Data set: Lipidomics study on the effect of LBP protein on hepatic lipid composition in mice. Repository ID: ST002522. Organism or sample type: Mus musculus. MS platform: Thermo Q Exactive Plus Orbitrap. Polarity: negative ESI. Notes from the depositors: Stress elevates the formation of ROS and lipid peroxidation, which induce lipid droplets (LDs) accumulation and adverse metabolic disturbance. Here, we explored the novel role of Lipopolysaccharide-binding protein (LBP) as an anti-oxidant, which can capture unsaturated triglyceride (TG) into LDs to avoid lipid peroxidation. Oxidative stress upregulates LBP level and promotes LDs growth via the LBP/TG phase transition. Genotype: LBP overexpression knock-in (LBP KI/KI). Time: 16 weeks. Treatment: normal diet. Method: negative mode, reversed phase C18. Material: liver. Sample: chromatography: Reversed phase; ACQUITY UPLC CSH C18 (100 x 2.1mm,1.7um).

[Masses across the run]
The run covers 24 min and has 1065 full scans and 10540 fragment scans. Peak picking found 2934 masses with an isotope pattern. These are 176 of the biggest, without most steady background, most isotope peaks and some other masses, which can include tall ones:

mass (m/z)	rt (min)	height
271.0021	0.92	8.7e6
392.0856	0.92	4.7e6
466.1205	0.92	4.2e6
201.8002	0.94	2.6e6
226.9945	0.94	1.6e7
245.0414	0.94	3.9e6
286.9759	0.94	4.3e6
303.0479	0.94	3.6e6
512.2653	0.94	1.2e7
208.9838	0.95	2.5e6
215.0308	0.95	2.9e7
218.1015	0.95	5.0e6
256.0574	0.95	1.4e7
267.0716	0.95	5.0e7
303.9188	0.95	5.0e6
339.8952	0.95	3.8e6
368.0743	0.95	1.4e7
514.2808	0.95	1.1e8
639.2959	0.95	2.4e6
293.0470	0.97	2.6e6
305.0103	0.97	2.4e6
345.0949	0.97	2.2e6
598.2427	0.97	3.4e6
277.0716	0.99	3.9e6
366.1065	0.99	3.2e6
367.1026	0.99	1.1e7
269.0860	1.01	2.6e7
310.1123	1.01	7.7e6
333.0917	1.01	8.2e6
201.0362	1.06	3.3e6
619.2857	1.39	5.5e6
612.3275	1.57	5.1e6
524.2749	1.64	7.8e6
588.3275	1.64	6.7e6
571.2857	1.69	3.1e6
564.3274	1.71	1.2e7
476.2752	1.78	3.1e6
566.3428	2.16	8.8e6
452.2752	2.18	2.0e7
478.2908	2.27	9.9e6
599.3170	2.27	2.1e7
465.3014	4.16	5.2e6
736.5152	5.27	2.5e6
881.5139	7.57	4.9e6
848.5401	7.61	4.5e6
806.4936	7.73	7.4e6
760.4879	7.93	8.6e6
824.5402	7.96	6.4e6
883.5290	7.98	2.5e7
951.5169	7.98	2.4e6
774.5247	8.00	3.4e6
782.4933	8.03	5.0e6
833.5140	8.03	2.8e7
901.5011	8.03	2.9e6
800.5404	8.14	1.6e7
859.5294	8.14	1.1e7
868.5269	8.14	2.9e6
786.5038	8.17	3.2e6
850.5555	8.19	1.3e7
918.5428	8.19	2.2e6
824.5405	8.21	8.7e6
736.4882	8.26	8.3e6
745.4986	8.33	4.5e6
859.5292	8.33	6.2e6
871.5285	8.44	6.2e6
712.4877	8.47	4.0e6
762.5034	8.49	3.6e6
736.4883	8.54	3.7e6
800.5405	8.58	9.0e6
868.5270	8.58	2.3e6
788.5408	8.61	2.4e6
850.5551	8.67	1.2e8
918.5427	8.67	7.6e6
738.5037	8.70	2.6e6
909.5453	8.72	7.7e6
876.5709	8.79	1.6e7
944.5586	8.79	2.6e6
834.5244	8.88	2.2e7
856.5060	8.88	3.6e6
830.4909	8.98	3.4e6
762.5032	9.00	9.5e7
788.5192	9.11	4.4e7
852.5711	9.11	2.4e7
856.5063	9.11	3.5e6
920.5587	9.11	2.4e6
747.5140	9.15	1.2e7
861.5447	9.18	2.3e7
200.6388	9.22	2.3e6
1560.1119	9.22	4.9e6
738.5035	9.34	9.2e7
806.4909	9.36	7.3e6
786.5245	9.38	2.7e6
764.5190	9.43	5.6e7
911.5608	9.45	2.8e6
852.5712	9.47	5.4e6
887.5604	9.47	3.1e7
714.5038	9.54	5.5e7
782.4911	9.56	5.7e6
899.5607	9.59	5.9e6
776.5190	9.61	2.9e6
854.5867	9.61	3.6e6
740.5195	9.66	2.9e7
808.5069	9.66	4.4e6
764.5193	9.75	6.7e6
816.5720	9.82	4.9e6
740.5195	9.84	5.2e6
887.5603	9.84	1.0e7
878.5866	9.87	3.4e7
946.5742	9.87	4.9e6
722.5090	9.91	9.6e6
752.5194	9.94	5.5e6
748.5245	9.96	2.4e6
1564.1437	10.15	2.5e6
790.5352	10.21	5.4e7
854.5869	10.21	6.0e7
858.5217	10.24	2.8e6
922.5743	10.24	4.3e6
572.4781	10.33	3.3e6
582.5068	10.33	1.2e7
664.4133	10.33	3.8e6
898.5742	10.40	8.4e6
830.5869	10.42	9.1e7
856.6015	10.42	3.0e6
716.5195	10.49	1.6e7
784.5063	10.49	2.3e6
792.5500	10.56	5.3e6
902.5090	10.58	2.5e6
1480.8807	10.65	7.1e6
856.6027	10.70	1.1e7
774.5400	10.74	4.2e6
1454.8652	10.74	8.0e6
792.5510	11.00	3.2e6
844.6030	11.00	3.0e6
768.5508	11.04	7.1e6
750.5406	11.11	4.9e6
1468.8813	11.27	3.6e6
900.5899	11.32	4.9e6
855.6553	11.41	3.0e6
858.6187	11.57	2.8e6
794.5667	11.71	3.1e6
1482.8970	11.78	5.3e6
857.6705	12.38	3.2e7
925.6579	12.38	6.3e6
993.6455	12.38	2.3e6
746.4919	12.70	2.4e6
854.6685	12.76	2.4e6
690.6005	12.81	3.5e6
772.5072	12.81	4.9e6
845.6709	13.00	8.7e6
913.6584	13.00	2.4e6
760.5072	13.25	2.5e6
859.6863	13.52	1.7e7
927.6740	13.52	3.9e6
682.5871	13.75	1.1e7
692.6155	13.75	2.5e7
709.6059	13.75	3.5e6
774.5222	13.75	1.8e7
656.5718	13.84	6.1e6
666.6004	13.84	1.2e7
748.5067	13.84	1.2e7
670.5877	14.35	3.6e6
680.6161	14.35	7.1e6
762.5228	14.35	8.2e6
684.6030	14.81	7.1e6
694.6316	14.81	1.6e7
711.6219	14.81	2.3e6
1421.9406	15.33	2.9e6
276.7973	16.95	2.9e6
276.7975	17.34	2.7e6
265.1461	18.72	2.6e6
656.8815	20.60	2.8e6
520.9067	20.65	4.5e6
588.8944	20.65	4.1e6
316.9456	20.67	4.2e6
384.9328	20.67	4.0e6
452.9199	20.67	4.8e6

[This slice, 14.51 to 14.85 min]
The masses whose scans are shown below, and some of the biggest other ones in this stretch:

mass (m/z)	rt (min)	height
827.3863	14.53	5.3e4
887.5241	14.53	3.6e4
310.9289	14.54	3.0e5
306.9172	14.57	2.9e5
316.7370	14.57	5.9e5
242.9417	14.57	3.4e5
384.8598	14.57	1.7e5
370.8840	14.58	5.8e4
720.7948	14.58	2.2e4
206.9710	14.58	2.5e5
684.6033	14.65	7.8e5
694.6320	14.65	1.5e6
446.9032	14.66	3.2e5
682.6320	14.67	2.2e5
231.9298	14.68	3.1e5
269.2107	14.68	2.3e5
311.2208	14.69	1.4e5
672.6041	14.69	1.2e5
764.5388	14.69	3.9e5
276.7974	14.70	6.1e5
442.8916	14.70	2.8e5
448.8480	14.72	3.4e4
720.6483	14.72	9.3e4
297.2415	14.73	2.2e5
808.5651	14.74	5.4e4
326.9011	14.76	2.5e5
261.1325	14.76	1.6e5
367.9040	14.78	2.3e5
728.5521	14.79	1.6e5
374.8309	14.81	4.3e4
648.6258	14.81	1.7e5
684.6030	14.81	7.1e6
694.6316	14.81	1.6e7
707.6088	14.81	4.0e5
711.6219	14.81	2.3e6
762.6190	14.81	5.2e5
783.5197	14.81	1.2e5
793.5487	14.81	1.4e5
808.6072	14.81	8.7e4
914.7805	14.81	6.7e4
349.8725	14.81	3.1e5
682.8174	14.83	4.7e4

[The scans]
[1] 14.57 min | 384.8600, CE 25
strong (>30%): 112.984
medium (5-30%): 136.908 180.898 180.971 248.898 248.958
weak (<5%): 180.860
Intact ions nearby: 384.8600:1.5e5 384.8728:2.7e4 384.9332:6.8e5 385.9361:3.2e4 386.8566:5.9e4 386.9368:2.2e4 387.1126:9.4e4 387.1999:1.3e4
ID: Likely inorganic or metal-containing ion. Confidence 0.80. The spectrum may be mixed.

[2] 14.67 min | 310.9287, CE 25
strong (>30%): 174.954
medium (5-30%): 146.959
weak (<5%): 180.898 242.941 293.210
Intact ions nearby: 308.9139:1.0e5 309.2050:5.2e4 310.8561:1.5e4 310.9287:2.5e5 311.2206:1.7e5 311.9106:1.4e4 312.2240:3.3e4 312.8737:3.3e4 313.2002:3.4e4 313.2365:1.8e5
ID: Likely inorganic or metal-containing ion. Confidence 0.80.

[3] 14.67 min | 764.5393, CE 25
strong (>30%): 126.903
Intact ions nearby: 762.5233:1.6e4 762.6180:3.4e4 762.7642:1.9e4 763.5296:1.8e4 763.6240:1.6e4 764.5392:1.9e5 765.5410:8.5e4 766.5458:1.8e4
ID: Best ion formula, uncertain: C40H79NO10P-. Some main peaks are unassigned, so the spectrum may be mixed.

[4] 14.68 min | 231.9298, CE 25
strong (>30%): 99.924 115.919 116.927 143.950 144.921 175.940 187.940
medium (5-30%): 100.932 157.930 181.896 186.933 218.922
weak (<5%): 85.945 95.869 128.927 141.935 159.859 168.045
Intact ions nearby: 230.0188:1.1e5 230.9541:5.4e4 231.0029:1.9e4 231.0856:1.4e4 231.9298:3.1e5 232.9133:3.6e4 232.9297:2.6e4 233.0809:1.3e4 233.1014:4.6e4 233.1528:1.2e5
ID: Likely inorganic or metal-containing ion. Confidence 0.80.

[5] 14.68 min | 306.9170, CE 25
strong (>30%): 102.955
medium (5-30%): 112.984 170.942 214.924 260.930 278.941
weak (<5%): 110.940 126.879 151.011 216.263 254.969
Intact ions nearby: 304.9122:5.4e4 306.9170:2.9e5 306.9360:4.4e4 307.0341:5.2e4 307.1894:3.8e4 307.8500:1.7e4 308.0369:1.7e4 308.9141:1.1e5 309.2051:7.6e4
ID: Likely inorganic or metal-containing ion. Confidence 0.80.

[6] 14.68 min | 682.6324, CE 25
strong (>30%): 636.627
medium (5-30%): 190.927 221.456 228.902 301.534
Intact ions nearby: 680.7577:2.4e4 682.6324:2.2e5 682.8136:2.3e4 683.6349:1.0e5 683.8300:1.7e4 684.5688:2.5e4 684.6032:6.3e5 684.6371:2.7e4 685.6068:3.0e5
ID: Composition C42H84NO5-; not identified further. Confidence 0.98.
Peaks: m/z 636.627 C41H82NO3- loss of CH2O2

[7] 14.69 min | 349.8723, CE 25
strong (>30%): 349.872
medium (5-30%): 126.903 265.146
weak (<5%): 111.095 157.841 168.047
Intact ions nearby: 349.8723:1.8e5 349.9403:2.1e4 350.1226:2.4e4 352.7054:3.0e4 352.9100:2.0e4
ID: Likely inorganic or metal-containing ion. A better scan would help confirm this. Confidence 0.78.

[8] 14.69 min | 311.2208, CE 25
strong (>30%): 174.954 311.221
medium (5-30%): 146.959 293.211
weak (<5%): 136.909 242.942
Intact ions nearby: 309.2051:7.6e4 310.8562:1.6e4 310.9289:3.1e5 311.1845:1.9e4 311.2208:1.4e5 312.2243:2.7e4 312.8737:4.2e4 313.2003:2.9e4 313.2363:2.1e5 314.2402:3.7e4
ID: Best ion formula, uncertain: C18H31O4-. Some main peaks are unassigned, so the spectrum may be mixed. The spectrum may be mixed.

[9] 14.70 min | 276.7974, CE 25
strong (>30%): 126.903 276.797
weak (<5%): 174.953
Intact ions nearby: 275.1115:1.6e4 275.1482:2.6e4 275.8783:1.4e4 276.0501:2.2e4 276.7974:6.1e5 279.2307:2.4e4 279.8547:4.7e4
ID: Likely inorganic or metal-containing ion. A better scan would help confirm this. Confidence 0.78.

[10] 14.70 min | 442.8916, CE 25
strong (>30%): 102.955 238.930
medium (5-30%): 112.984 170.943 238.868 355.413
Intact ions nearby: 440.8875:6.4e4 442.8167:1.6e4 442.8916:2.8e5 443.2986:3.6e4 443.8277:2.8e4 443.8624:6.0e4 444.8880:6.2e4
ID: Likely inorganic or metal-containing ion. Confidence 0.80.

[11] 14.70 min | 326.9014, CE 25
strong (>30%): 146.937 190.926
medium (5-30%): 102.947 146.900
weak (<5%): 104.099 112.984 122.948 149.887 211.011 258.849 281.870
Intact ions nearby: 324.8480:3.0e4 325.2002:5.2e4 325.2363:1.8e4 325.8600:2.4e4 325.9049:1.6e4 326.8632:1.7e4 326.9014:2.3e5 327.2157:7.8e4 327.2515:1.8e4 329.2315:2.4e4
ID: Likely inorganic or metal-containing ion. Confidence 0.80.

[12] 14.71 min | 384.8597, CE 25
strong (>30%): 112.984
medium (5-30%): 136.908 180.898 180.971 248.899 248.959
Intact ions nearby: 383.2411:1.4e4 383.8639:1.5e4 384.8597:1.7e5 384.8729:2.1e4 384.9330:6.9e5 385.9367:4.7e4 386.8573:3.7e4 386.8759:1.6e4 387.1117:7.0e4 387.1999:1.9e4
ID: Likely inorganic or metal-containing ion. Confidence 0.80. The spectrum may be mixed.

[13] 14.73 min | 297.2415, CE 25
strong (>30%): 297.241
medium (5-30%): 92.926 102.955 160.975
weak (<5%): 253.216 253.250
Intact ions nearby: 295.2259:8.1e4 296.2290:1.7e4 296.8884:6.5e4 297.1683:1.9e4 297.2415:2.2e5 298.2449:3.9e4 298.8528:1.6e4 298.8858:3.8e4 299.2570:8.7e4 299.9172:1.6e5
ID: Likely inorganic or metal-containing ion. Confidence 0.80.

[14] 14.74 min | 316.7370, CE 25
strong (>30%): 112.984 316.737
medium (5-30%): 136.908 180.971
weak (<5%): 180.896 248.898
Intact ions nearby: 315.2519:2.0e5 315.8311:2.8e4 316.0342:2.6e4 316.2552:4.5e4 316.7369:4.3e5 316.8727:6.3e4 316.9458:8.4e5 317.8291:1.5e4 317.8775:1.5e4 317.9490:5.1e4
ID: Likely inorganic or metal-containing ion. Confidence 0.80. The spectrum may be mixed.

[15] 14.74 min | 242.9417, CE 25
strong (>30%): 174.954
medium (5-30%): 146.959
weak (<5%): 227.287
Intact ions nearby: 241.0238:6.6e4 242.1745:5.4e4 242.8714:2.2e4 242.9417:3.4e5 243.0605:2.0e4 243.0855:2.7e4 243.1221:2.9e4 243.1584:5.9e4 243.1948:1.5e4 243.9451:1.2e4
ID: Likely inorganic or metal-containing ion. A better scan would help confirm this. Confidence 0.78.

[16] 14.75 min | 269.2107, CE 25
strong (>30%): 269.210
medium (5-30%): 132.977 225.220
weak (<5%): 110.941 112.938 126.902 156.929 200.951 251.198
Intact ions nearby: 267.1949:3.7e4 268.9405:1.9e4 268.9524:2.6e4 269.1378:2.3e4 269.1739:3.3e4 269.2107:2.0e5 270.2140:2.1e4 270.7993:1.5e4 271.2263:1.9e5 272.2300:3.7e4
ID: Best ion formula, uncertain: C16H29O3-. A better scan would help confirm this.

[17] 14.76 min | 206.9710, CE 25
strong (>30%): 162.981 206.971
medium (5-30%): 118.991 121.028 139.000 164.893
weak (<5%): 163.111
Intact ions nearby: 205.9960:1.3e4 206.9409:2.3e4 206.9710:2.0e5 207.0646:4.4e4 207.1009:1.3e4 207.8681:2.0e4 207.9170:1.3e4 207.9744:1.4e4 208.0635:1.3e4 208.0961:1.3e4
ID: Likely inorganic or metal-containing ion. A better scan would help confirm this. Confidence 0.78.

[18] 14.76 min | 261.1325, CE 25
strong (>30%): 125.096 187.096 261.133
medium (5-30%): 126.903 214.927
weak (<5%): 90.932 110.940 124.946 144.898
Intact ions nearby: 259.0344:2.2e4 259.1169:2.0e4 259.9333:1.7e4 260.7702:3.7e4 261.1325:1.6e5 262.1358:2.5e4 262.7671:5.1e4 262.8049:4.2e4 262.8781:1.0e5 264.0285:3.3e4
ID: Best ion formula, uncertain: C12H21O6-. A better scan would help confirm this. Confidence 0.83.
Peaks: m/z 261.133 C12H21O6- (precursor) | m/z 187.096 C9H15O4- loss of C3H6O2 | m/z 125.096 C8H13O-

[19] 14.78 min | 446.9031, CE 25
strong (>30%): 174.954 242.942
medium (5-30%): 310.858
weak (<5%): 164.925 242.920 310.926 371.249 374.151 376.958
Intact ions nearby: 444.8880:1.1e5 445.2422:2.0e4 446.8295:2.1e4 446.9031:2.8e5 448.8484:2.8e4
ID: Likely inorganic or metal-containing ion. Confidence 0.80.

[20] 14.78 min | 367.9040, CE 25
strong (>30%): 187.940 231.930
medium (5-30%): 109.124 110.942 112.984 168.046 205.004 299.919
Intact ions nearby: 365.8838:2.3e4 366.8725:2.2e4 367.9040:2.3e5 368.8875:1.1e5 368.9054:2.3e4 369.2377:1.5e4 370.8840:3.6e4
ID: Likely inorganic or metal-containing ion. Confidence 0.80.

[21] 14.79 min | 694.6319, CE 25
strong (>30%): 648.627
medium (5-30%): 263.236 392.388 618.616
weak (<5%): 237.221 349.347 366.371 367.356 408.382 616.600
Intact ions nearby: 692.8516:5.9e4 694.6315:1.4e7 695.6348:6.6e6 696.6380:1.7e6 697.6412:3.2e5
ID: Composition C43H84NO5-; not identified further. Confidence 1.00.
Peaks: m/z 648.627 C42H82NO3- loss of CH2O2 | m/z 618.616 C41H80NO2- loss of C2H4O3 | m/z 392.388 C26H50NO- | m/z 366.371 C24H48NO- | m/z 263.236 C18H31O- | m/z 237.221 C16H29O-

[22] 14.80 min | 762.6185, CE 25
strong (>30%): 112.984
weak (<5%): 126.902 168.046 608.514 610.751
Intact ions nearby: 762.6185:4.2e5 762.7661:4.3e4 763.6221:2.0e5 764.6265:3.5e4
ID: Elutes with scan 21, and together they fit one molecule, C42H83NO3, as [M+HCOO]- there and [M+HCOO+HCOONa]- here. The ion is then C44H85NNaO7-.
Peaks: m/z 112.984 C2H2NaO4-

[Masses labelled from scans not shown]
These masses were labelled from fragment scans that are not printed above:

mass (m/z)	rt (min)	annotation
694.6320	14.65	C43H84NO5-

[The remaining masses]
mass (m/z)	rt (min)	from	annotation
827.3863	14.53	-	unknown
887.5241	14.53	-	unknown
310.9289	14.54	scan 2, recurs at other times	probably an inorganic or metal-containing ion (perhaps background, or a peak's tail)
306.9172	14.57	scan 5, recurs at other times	probably an inorganic or metal-containing ion (perhaps background, or a peak's tail)
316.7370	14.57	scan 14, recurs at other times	probably an inorganic or metal-containing ion (perhaps background, or a peak's tail)
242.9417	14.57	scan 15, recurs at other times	probably an inorganic or metal-containing ion (perhaps background, or a peak's tail)
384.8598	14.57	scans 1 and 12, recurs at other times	probably an inorganic or metal-containing ion (perhaps background, or a peak's tail)
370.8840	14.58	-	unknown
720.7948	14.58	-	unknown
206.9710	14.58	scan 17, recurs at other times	probably an inorganic or metal-containing ion (perhaps background, or a peak's tail)
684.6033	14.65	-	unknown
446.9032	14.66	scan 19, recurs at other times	probably an inorganic or metal-containing ion (perhaps background, or a peak's tail)
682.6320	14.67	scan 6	C42H84NO5-
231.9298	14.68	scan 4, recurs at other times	probably an inorganic or metal-containing ion (perhaps background, or a peak's tail)
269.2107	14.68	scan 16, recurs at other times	tentatively C16H29O3- (perhaps background, or a peak's tail)
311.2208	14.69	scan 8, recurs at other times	tentatively C18H31O4- (the spectrum may be mixed) (perhaps background, or a peak's tail)
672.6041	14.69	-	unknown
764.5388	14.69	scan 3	tentatively C40H79NO10P- (the spectrum may be mixed)
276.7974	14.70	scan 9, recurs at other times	probably an inorganic or metal-containing ion (perhaps background, or a peak's tail)
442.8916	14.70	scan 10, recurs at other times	probably an inorganic or metal-containing ion (perhaps background, or a peak's tail)
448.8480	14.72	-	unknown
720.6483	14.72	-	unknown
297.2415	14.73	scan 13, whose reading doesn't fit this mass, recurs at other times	unknown (perhaps background, or a peak's tail)
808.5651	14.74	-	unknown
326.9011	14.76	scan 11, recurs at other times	probably an inorganic or metal-containing ion (perhaps background, or a peak's tail)
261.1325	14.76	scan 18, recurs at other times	tentatively C12H21O6- (perhaps background, or a peak's tail)
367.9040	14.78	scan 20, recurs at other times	probably an inorganic or metal-containing ion (perhaps background, or a peak's tail)
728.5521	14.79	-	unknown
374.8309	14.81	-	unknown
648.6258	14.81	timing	probably [M-H]- of the molecule that gives 694.6316 (C42H83NO3)
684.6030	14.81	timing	probably [M+Cl]- of the molecule that gives 694.6316 (C42H83NO3)
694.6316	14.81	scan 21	C43H84NO5-, which with 648.6258, 684.6030, 711.6219 and 762.6190 fits [M+HCOO]- of C42H83NO3
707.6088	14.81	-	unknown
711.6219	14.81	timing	probably [M+NO3]- of the molecule that gives 694.6316 (C42H83NO3)
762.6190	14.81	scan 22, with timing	probably [M+HCOO+HCOONa]- of the molecule that gives 694.6316 (C42H83NO3)
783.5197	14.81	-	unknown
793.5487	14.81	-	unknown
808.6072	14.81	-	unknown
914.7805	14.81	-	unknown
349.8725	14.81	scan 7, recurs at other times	probably an inorganic or metal-containing ion (perhaps background, or a peak's tail)
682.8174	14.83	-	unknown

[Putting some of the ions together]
- At 14.81 min, 5 masses probably come from one molecule, C42H83NO3: 694.6316 [M+HCOO]-, 648.6258 [M-H]-, 684.6030 [M+Cl]-, 711.6219 [M+NO3]- and 762.6190 [M+HCOO+HCOONa]-.